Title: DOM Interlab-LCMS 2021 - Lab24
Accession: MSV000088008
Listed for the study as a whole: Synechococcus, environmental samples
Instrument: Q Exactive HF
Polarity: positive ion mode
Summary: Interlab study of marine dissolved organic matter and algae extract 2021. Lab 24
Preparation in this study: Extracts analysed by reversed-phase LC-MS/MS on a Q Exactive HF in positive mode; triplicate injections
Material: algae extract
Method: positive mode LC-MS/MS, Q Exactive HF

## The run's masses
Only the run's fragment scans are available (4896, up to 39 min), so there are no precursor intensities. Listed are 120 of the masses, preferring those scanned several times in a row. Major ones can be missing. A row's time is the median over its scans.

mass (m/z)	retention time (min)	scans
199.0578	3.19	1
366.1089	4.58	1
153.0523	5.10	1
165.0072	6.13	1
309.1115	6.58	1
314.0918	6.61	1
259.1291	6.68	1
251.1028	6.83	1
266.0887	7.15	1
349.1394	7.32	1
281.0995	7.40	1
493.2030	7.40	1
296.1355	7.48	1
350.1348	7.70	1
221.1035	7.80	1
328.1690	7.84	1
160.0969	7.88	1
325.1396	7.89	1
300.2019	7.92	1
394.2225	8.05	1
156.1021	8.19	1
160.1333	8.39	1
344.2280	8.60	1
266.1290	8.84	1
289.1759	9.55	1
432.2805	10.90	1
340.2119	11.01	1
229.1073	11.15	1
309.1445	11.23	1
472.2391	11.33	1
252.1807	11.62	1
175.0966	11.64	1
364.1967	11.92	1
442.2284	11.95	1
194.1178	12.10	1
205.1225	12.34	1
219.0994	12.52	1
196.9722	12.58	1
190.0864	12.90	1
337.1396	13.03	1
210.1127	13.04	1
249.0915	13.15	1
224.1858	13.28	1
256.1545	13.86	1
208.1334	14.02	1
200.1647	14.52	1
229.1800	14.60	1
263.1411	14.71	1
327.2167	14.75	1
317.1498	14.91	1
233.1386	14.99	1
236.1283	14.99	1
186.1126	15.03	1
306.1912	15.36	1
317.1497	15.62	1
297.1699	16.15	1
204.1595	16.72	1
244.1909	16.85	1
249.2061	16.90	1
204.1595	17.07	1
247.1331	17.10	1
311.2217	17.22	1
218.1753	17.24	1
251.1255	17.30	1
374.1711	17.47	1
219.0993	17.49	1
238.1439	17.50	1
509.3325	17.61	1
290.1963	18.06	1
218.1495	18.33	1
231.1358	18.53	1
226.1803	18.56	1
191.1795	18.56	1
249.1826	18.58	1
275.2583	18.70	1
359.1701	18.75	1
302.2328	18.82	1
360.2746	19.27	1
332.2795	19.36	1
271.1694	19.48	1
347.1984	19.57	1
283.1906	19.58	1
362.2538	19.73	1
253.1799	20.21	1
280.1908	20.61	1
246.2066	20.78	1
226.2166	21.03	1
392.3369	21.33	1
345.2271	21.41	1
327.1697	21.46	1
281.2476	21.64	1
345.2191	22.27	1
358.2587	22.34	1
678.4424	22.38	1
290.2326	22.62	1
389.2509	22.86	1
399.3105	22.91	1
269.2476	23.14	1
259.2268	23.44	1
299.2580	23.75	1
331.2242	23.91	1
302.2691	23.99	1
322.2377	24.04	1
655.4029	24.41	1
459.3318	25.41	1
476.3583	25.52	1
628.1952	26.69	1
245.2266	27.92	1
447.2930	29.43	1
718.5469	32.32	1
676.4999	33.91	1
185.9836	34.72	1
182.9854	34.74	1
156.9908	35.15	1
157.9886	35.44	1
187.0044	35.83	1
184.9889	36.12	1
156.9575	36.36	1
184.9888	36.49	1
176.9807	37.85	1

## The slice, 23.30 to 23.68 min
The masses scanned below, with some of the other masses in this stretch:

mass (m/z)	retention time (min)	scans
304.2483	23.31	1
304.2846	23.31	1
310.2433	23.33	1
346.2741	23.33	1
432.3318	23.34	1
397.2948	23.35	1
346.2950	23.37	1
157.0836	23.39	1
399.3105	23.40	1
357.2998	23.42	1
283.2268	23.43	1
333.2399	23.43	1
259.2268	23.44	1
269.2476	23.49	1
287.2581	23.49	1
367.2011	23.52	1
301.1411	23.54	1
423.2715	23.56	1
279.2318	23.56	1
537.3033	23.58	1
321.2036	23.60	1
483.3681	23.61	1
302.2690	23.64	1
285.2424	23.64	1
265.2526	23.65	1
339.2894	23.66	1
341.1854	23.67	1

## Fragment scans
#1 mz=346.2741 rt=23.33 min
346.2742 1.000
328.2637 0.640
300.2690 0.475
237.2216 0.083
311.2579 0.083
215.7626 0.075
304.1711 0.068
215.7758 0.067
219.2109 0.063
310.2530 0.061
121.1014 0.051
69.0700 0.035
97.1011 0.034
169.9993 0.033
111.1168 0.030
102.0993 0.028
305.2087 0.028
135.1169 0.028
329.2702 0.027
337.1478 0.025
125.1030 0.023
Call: Ion formula C22H36NO2+; adduct and structure open.
Peak formulas, by exact mass:
  69.0700 C5H9+
  97.1011 C7H13+
  111.1168 C8H15+
  135.1169 C10H15+
  219.2109 C16H27+
  237.2216 C16H29O+
  300.2690 C21H34N+ (loss of CH2O2)
  310.2530 C22H32N+ (loss of 2 H2O)
  328.2637 C22H34NO+ (loss of H2O)
  346.2742 C22H36NO2+ precursor

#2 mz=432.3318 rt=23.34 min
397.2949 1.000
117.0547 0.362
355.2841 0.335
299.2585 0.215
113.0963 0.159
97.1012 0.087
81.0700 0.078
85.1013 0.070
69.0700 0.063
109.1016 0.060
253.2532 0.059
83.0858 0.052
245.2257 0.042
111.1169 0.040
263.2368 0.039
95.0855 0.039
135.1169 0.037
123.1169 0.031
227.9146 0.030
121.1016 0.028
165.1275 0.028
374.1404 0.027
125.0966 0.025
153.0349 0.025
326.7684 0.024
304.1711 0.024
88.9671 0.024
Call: Ion formula probably C23H46NO6+.
Peak formulas, by exact mass:
  69.0700 C5H9+
  81.0700 C6H9+
  83.0858 C6H11+
  85.1013 C6H13+
  97.1012 C7H13+
  109.1016 C8H13+
  113.0963 C7H13O+
  117.0547 C5H9O3+
  253.2532 C17H33O+
  299.2585 C18H35O3+
  355.2841 C21H39O4+ (loss of C2H7NO2)
  397.2949 C23H41O5+ (loss of H2O + NH3)

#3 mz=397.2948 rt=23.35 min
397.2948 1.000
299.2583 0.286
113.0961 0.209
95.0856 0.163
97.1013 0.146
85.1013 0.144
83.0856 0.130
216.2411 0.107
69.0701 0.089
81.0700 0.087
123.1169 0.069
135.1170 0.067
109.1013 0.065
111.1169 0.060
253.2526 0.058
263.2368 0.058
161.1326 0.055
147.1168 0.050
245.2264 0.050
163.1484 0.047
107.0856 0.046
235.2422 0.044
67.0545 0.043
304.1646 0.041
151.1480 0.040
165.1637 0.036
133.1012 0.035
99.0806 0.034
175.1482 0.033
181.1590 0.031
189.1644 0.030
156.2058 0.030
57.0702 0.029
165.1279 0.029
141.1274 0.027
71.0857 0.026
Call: Ion formula C23H41O5+; adduct and structure open.
Peak formulas, by exact mass:
  57.0702 C4H9+
  67.0545 C5H7+
  69.0701 C5H9+
  71.0857 C5H11+
  81.0700 C6H9+
  83.0856 C6H11+
  85.1013 C6H13+
  95.0856 C7H11+
  97.1013 C7H13+
  99.0806 C6H11O+
  107.0856 C8H11+
  109.1013 C8H13+
  111.1169 C8H15+
  113.0961 C7H13O+
  123.1169 C9H15+
  133.1012 C10H13+
  135.1170 C10H15+
  141.1274 C9H17O+
  147.1168 C11H15+
  151.1480 C11H19+
  161.1326 C12H17+
  163.1484 C12H19+
  165.1279 C11H17O+
  165.1637 C12H21+
  175.1482 C13H19+
  181.1590 C12H21O+
  189.1644 C14H21+
  235.2422 C17H31+
  245.2264 C18H29+
  253.2526 C17H33O+
  263.2368 C18H31O+
  299.2583 C18H35O3+ (loss of C5H6O2)
  397.2948 C23H41O5+ precursor

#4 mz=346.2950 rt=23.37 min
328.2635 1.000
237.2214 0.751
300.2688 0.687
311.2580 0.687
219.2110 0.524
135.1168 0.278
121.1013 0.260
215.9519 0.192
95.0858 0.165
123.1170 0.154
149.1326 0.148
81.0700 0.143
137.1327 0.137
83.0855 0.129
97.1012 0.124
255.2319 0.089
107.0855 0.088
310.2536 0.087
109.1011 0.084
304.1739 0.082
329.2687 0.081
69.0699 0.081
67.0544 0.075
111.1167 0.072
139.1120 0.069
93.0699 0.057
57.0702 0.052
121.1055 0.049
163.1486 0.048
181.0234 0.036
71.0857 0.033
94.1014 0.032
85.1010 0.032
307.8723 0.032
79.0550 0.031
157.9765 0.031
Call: Ion formula C19H40NO4+; adduct and structure open. Class: Glycerolipids.
Peak formulas, by exact mass:
  57.0702 C4H9+
  67.0544 C5H7+
  69.0699 C5H9+
  81.0700 C6H9+
  83.0855 C6H11+
  93.0699 C7H9+
  95.0858 C7H11+
  97.1012 C7H13+
  107.0855 C8H11+
  109.1011 C8H13+
  111.1167 C8H15+
  123.1170 C9H15+
  135.1168 C10H15+
  137.1327 C10H17+
  139.1120 C9H15O+
  149.1326 C11H17+
  163.1486 C12H19+
  219.2110 C16H27+
  237.2214 C16H29O+
  255.2319 C16H31O2+ (loss of C3H9NO2)
  311.2580 C19H35O3+ (loss of H2O + NH3)

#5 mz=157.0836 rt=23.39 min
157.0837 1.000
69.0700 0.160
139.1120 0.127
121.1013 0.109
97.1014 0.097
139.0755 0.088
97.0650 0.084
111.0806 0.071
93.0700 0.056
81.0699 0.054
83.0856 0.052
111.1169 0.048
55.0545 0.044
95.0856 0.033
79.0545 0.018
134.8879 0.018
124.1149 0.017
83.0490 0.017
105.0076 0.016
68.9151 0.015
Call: C6H14NaO3+; most likely C6H14O3 as [M+Na]+. No structure assigned.

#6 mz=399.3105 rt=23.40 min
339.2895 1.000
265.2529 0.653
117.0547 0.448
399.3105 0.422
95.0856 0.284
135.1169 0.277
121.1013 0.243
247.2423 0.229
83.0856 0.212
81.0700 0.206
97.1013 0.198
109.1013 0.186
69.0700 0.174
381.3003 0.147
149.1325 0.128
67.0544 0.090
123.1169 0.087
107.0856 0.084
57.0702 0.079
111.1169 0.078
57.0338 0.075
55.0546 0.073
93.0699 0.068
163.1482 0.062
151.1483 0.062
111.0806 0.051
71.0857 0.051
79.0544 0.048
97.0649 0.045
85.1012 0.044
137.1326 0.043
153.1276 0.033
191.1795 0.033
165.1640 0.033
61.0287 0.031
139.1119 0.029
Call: Ion formula probably C23H43O5+.
Peak formulas, by exact mass:
  55.0546 C4H7+
  57.0338 C3H5O+
  57.0702 C4H9+
  67.0544 C5H7+
  69.0700 C5H9+
  71.0857 C5H11+
  79.0544 C6H7+
  81.0700 C6H9+
  83.0856 C6H11+
  85.1012 C6H13+
  93.0699 C7H9+
  95.0856 C7H11+
  97.0649 C6H9O+
  97.1013 C7H13+
  107.0856 C8H11+
  109.1013 C8H13+
  111.0806 C7H11O+
  111.1169 C8H15+
  117.0547 C5H9O3+
  123.1169 C9H15+
  135.1169 C10H15+
  137.1326 C10H17+
  149.1325 C11H17+
  151.1483 C11H19+
  163.1482 C12H19+
  247.2423 C18H31+
  265.2529 C18H33O+
  339.2895 C21H39O3+ (loss of C2H4O2)
  381.3003 C23H41O4+ (loss of H2O)
  399.3105 C23H43O5+ precursor

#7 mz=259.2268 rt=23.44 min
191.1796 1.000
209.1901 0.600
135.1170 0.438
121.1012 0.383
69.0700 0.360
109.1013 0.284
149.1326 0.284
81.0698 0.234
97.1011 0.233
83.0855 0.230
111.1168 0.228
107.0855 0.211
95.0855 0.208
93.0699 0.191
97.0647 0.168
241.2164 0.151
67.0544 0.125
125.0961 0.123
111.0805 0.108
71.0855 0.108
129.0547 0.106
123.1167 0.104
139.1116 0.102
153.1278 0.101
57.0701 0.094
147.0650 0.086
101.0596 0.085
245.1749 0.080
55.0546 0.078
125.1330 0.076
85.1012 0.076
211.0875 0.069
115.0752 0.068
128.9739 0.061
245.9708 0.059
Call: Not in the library, but it fragments like Methyl 12-hydroxyoctadecanoate (CCCCCCC(O)CCCCCCCCCCC(=O)OC) offset by -56.0626 = -C4H8. 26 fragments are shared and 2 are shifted. Ion C15H31O3+, neutral C15H30O3. Suggests C4H8 fewer (shorter chain). The scaffold is a hypothesis.
Peak formulas, by exact mass:
  55.0546 C4H7+
  57.0701 C4H9+
  67.0544 C5H7+
  69.0700 C5H9+
  71.0855 C5H11+
  81.0698 C6H9+
  83.0855 C6H11+
  85.1012 C6H13+
  93.0699 C7H9+
  95.0855 C7H11+
  97.0647 C6H9O+
  97.1011 C7H13+
  101.0596 C5H9O2+
  107.0855 C8H11+
  109.1013 C8H13+
  111.0805 C7H11O+
  111.1168 C8H15+
  115.0752 C6H11O2+
  123.1167 C9H15+
  125.0961 C8H13O+
  125.1330 C9H17+
  135.1170 C10H15+
  139.1116 C9H15O+
  191.1796 C14H23+
  209.1901 C14H25O+

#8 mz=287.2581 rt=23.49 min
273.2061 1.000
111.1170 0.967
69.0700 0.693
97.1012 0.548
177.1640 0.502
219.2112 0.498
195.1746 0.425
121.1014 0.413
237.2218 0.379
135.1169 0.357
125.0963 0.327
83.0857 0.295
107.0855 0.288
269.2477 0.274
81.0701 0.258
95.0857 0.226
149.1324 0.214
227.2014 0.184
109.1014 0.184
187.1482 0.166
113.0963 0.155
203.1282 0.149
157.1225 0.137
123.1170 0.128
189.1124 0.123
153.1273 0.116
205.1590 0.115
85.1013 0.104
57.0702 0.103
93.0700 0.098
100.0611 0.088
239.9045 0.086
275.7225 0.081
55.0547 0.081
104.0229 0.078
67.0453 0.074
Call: C17H35O3+; most likely C17H34O3 as [M+H]+. No structure assigned.
Peak formulas, by exact mass:
  55.0547 C4H7+
  57.0702 C4H9+
  69.0700 C5H9+
  81.0701 C6H9+
  83.0857 C6H11+
  85.1013 C6H13+
  93.0700 C7H9+
  95.0857 C7H11+
  97.1012 C7H13+
  107.0855 C8H11+
  109.1014 C8H13+
  111.1170 C8H15+
  113.0963 C7H13O+
  123.1170 C9H15+
  125.0963 C8H13O+
  135.1169 C10H15+
  149.1324 C11H17+
  153.1273 C10H17O+
  157.1225 C9H17O2+
  219.2112 C16H27+
  227.2014 C14H27O2+ (loss of C3H8O)
  237.2218 C16H29O+
  269.2477 C17H33O2+ (loss of H2O)

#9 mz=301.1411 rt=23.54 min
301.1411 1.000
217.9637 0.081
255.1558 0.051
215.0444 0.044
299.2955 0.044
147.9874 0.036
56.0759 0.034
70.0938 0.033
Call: Ion formula C16H22NaO4+; adduct and structure open. Another ion of the same compound would help confirm this.

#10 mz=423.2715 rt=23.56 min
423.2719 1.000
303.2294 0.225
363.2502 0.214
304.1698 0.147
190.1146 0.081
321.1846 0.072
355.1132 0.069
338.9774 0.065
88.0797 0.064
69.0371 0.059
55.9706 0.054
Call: Ion formula C22H40NaO6+; adduct and structure open. A better scan would help confirm this.

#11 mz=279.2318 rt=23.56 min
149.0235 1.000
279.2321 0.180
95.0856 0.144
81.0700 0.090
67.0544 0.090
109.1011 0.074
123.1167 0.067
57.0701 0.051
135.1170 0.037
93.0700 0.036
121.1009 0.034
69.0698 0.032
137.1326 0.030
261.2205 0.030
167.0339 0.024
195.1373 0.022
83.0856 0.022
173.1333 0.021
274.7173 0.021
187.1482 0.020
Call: Ion formula C18H31O2+; adduct and structure open. Some main peaks are unassigned, so the spectrum may be mixed.

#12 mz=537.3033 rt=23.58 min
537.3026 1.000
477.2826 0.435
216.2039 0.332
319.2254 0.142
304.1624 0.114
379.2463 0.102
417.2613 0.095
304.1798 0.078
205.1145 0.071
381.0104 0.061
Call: C27H46NaO9+; most likely C27H46O9 as [M+Na]+. No structure assigned. Another ion of the same compound would help confirm this.
Peak formulas, by exact mass:
  319.2254 C18H32NaO3+
  379.2463 C20H36NaO5+
  417.2613 C23H38NaO5+
  477.2826 C25H42NaO7+ (loss of C2H4O2)
  537.3026 C27H46NaO9+ precursor

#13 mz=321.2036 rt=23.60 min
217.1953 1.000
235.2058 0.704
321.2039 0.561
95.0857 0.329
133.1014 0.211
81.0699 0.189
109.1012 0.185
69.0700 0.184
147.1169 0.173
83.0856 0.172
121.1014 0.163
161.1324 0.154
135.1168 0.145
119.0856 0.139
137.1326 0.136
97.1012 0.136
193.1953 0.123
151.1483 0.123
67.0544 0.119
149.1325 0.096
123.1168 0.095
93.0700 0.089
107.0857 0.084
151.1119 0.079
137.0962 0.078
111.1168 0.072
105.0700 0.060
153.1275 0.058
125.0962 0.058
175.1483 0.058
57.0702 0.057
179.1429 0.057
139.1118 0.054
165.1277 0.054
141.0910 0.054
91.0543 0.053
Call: Low-mass fragments fit 165.1277 C11H17O+, 153.1275 C10H17O+, 151.1483 C11H19+, 151.1119 C10H15O+, 149.1325 C11H17+, 141.0910 C8H13O2+, 139.1118 C9H15O+, 137.1326 C10H17+, 137.0962 C9H13O+, 135.1168 C10H15+, 125.0962 C8H13O+, 123.1168 C9H15+, 119.0856 C9H11+, 111.1168 C8H15+, 109.1012 C8H13+, 107.0857 C8H11+, 105.0700 C8H9+, 97.1012 C7H13+, 95.0857 C7H11+, 93.0700 C7H9+, 91.0543 C7H7+, 83.0856 C6H11+, 81.0699 C6H9+, 69.0700 C5H9+, 67.0544 C5H7+, 57.0702 C4H9+. Formula candidates: C17H30NaO4+, score 0.16.

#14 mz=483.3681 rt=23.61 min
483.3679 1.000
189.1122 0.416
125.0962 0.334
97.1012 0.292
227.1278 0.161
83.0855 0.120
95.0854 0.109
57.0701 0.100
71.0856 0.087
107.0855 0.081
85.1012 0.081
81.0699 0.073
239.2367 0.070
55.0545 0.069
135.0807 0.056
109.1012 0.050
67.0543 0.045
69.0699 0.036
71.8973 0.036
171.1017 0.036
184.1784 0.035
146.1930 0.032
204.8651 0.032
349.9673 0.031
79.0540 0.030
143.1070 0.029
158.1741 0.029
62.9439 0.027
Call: Formula candidates: C28H51O6+, score 0.87. The first would be C28H50O6 as [M+H]+. Under C28H51O6+: fragments: 239.2367 C16H31O+, 227.1278 C12H19O4+, 189.1122 C9H17O4+, 171.1017 C9H15O3+, 143.1070 C8H15O2+, 135.0807 C9H11O+, 125.0962 C8H13O+, 109.1012 C8H13+, 107.0855 C8H11+, 97.1012 C7H13+, 95.0854 C7H11+, 85.1012 C6H13+, 83.0855 C6H11+, 81.0699 C6H9+, 79.0540 C6H7+, 71.0856 C5H11+, 69.0699 C5H9+, 67.0543 C5H7+, 57.0701 C4H9+, 55.0545 C4H7+.

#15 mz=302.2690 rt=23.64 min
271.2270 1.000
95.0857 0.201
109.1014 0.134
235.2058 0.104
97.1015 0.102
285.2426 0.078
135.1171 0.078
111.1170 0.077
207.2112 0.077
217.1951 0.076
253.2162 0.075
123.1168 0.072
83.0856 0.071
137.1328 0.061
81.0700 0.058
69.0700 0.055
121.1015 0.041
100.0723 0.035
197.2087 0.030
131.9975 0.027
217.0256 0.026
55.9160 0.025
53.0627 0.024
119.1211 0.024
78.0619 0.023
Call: Ion formula C17H36NO3+; adduct and structure open.
Peak formulas, by exact mass:
  69.0700 C5H9+
  81.0700 C6H9+
  83.0856 C6H11+
  95.0857 C7H11+
  97.1015 C7H13+
  109.1014 C8H13+
  111.1170 C8H15+
  123.1168 C9H15+
  135.1171 C10H15+
  137.1328 C10H17+
  207.2112 C15H27+
  217.1951 C16H25+
  235.2058 C16H27O+
  253.2162 C16H29O2+
  271.2270 C16H31O3+ (loss of CH5N)
  285.2426 C17H33O3+ (loss of NH3)

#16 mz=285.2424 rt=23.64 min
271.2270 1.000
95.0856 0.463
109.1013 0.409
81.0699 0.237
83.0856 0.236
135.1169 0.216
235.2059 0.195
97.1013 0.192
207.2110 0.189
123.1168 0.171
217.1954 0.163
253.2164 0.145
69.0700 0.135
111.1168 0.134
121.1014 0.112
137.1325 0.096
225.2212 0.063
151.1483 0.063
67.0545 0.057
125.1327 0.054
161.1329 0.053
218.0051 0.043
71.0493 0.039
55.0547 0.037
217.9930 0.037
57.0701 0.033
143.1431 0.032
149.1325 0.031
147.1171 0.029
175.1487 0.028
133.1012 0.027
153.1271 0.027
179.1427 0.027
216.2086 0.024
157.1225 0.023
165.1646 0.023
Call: Ion formula C17H33O3+; adduct and structure open.
Peak formulas, by exact mass:
  67.0545 C5H7+
  69.0700 C5H9+
  81.0699 C6H9+
  83.0856 C6H11+
  95.0856 C7H11+
  97.1013 C7H13+
  109.1013 C8H13+
  111.1168 C8H15+
  123.1168 C9H15+
  125.1327 C9H17+
  135.1169 C10H15+
  137.1325 C10H17+
  151.1483 C11H19+
  207.2110 C15H27+ (loss of C2H6O3)
  217.1954 C16H25+
  225.2212 C15H29O+ (loss of C2H4O2)
  235.2059 C16H27O+
  253.2164 C16H29O2+ (loss of CH4O)
  271.2270 C16H31O3+ (loss of CH2)

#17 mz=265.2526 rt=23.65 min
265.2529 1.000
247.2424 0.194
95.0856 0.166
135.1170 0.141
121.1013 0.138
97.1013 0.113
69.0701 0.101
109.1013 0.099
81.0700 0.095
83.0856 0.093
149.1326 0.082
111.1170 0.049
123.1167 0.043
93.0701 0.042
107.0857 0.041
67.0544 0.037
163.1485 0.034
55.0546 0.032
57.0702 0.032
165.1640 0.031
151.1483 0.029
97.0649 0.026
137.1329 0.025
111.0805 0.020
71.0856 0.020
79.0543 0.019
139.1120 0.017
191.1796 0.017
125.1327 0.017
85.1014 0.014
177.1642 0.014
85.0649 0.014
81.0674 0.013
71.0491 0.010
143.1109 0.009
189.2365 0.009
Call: Ion formula C18H33O+; adduct and structure open. Class: Fatty Acyls.
Peak formulas, by exact mass:
  55.0546 C4H7+
  57.0702 C4H9+
  67.0544 C5H7+
  69.0701 C5H9+
  71.0491 C4H7O+
  71.0856 C5H11+
  79.0543 C6H7+
  81.0700 C6H9+
  83.0856 C6H11+
  85.0649 C5H9O+
  85.1014 C6H13+
  93.0701 C7H9+
  95.0856 C7H11+
  97.0649 C6H9O+
  97.1013 C7H13+
  107.0857 C8H11+
  109.1013 C8H13+
  111.0805 C7H11O+
  111.1170 C8H15+
  123.1167 C9H15+
  125.1327 C9H17+
  135.1170 C10H15+
  137.1329 C10H17+
  139.1120 C9H15O+
  149.1326 C11H17+
  151.1483 C11H19+
  163.1485 C12H19+
  165.1640 C12H21+
  177.1642 C13H21+ (loss of C5H12O)
  191.1796 C14H23+ (loss of C4H10O)
  247.2424 C18H31+ (loss of H2O)
  265.2529 C18H33O+ precursor

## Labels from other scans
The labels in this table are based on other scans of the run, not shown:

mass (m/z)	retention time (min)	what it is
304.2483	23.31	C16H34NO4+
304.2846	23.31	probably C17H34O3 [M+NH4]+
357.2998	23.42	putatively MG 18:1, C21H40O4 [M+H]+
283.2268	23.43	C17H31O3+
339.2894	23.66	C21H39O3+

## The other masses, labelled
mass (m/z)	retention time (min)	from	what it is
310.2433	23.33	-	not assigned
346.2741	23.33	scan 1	C22H36NO2+
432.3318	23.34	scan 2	tentatively C23H46NO6+
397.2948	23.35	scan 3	C23H41O5+
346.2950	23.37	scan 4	C19H40NO4+
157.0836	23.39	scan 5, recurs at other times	probably C6H14O3 [M+Na]+ (perhaps background, or a peak's tail)
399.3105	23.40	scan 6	tentatively C23H43O5+
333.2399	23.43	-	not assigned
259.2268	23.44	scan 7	C15H31O3+
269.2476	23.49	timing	probably [M+H-H2O]+ of the molecule that gives 287.2581 (C17H34O3)
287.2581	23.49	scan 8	probably C17H34O3 [M+H]+
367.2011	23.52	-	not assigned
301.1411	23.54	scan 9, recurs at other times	probably C16H22NaO4+ (perhaps background, or a peak's tail)
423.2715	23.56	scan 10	probably C22H40NaO6+
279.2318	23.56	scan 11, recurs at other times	probably C18H31O2+ (the spectrum may be mixed) (perhaps background, or a peak's tail)
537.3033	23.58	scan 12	probably C27H46O9 [M+Na]+
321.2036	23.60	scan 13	not assigned
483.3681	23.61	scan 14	not assigned
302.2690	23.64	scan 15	C17H36NO3+
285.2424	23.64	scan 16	C17H33O3+
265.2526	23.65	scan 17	C18H33O+
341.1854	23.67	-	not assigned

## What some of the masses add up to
- At 23.49 min, 2 masses probably come from one molecule, C17H34O3: 287.2581 [M+H]+ and 269.2476 [M+H-H2O]+.